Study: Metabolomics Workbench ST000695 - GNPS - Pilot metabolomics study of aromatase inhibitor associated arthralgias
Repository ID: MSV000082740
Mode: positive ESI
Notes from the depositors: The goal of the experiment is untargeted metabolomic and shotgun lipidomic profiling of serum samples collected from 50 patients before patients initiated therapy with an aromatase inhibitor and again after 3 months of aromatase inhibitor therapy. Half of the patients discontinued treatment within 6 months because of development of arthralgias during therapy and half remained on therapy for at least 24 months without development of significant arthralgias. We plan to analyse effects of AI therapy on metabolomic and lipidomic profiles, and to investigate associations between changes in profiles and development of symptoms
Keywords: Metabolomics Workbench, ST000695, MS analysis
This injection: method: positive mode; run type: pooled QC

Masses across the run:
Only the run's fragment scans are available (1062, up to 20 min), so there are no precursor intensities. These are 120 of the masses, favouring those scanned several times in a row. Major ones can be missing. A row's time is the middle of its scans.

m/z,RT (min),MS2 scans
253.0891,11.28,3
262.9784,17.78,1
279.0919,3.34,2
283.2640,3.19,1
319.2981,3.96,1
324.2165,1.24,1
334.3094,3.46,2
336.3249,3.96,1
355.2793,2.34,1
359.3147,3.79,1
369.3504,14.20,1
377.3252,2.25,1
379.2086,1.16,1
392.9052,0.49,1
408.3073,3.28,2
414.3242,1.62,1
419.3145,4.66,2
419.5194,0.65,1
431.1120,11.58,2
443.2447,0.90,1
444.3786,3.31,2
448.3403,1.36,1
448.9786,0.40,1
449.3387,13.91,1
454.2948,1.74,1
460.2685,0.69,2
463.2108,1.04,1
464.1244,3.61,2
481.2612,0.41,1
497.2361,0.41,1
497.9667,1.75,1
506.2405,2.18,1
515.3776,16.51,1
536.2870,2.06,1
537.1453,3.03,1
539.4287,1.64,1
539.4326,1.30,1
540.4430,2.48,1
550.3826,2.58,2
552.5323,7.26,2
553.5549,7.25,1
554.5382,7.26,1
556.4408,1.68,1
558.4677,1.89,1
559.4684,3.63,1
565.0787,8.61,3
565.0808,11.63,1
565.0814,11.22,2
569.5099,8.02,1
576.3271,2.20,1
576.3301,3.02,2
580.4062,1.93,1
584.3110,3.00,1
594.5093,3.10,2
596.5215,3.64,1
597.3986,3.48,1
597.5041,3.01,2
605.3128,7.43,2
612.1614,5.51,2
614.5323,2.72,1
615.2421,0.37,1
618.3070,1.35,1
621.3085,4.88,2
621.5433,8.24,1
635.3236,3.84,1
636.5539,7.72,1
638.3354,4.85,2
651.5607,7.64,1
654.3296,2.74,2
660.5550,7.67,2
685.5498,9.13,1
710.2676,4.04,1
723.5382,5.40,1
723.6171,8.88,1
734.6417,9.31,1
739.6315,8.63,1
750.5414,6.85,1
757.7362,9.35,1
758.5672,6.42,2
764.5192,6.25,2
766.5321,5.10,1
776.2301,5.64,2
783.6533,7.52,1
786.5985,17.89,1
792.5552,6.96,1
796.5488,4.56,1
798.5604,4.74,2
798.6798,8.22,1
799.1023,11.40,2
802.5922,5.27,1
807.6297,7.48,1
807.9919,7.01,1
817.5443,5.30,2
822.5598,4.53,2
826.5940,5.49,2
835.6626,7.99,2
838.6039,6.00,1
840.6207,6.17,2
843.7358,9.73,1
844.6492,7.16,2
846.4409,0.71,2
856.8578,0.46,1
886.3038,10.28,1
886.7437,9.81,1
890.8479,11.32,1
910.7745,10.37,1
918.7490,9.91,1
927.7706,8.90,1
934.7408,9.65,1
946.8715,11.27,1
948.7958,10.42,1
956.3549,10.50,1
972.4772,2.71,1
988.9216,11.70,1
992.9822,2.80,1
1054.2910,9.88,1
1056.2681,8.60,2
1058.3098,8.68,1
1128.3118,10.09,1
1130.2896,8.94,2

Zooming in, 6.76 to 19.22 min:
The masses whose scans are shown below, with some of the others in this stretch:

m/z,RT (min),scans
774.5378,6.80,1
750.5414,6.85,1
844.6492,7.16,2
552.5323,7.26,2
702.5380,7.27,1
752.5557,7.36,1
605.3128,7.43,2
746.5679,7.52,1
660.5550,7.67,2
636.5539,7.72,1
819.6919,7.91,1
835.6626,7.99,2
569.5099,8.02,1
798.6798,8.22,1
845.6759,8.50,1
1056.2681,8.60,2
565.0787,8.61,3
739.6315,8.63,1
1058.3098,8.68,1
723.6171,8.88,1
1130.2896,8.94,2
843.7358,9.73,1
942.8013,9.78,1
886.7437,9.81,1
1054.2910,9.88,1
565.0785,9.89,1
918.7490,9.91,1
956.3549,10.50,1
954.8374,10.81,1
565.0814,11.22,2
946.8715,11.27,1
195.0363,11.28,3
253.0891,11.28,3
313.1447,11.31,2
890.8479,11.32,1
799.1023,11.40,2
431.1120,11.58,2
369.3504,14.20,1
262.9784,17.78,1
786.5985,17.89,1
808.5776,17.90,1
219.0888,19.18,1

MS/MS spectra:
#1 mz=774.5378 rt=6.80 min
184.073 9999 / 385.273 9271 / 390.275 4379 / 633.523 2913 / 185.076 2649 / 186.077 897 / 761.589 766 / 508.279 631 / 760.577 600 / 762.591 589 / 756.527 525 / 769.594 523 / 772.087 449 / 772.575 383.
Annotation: The ion is C45H77NO7P+. Class: Glycerophospholipids. This scan alone may not settle the call.
Fragment ions:
  m/z 184.073 C5H15NO4P+

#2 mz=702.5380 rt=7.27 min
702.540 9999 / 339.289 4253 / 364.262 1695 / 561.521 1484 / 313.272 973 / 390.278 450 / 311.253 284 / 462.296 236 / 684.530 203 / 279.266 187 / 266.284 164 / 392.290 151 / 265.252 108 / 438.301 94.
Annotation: Tentative formulas, best first: C41H72N3O6+, score 0.40. Losses from the precursor: C2H8NO4P to 561.521.

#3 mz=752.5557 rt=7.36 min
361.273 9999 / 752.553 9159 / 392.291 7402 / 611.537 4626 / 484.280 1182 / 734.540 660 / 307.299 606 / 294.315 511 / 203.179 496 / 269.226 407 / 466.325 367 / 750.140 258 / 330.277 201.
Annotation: Tentative formulas, best first: C41H80NNaO7P+, score 0.13.

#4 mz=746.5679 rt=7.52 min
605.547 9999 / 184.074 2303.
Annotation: The ion is C41H81NO8P+. This scan alone may not settle the call.

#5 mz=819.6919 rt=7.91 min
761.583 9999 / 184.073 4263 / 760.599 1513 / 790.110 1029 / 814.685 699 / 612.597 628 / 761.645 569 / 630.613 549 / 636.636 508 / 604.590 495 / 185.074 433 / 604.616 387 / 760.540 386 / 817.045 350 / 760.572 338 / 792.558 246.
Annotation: Tentative composition C46H96N2O7P+.

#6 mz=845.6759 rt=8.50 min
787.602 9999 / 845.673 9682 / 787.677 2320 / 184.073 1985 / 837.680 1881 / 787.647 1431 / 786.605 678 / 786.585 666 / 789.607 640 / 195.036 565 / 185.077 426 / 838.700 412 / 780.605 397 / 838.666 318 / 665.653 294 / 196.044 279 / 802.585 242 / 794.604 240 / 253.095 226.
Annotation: Tentative composition C48H95NO8P+. The selected precursor is its M+1 isotope peak.

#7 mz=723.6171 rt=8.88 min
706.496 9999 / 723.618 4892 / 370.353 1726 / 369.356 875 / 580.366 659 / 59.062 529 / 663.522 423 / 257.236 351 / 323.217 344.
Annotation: Tentative composition C43H83N2O6+. Another ion of the same compound would help confirm this. Much of the strong signal is not assigned to this ion.

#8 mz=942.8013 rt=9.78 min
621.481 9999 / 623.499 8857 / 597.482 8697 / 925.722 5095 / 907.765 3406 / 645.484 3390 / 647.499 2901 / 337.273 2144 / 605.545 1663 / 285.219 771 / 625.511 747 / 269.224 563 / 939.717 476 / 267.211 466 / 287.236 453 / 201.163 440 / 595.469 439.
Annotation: Tentative composition C57H109NNaO7+. Another ion of the same compound would help confirm this.

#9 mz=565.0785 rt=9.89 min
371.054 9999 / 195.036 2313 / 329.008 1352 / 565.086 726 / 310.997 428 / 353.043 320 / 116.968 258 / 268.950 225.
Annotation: Tentative formulas, best first: C27H22N2O8PS+, score 0.09.

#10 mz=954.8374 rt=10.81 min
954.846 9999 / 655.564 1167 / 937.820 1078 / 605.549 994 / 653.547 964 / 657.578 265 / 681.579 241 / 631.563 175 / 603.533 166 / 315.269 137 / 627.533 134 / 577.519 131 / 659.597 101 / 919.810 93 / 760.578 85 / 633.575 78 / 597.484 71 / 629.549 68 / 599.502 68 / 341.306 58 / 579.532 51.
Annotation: The ion is C61H112NO6+.

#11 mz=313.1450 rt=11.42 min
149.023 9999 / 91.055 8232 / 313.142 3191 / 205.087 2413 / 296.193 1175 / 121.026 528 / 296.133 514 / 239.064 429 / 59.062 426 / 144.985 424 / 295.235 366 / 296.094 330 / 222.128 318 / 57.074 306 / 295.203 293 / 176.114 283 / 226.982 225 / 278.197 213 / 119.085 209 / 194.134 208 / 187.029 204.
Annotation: Tentative formulas, best first: C16H25O4S+, score 0.15. Fragments with one fitting formula: 91.055 C7H7+.

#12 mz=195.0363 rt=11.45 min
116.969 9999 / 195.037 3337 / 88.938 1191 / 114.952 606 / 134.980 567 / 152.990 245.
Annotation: Likely inorganic or metal-containing ion.

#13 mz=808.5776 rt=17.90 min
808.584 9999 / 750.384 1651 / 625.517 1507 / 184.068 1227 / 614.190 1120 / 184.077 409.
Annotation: Tentative composition C44H84NNaO8P+.

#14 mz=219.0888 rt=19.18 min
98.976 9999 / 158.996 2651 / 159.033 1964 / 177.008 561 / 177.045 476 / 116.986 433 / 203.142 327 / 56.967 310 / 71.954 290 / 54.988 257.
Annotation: Likely metal adduct ion.

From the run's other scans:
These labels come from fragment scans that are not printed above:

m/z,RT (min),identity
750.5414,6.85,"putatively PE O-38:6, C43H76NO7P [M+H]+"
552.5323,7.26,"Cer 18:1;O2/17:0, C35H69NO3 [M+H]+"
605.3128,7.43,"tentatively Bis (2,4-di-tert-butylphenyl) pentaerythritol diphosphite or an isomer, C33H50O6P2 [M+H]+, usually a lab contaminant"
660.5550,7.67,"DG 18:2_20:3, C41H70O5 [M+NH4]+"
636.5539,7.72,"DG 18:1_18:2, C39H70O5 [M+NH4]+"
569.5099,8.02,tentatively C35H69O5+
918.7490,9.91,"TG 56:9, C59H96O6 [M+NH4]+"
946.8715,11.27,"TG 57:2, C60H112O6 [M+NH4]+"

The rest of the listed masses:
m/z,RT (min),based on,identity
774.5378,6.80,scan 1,probably C45H77NO7P+
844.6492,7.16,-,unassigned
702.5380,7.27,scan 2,unassigned
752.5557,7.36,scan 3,unassigned
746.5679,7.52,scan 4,probably C41H81NO8P+
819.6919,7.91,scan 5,tentatively C46H96N2O7P+
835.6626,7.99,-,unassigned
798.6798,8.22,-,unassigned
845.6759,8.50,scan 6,perhaps an isotope peak of C48H95NO8P+
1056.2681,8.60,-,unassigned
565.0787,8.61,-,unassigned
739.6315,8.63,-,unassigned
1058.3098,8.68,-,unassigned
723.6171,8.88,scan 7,tentatively C43H83N2O6+ (the spectrum may be mixed)
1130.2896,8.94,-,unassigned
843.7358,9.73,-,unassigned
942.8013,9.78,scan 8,tentatively C57H109NNaO7+
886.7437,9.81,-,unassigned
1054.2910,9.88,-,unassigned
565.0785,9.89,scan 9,unassigned
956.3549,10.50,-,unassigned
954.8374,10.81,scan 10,probably C61H112NO6+
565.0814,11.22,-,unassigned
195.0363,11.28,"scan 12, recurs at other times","probably an inorganic or metal-containing ion (perhaps background, or a peak's tail)"
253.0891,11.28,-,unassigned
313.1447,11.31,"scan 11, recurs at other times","unassigned (perhaps background, or a peak's tail)"
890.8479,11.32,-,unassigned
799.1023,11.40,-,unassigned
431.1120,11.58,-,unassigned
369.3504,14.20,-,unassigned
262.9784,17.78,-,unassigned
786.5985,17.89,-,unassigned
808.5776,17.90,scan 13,tentatively C44H84NNaO8P+
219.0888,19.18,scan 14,probably a metal adduct ion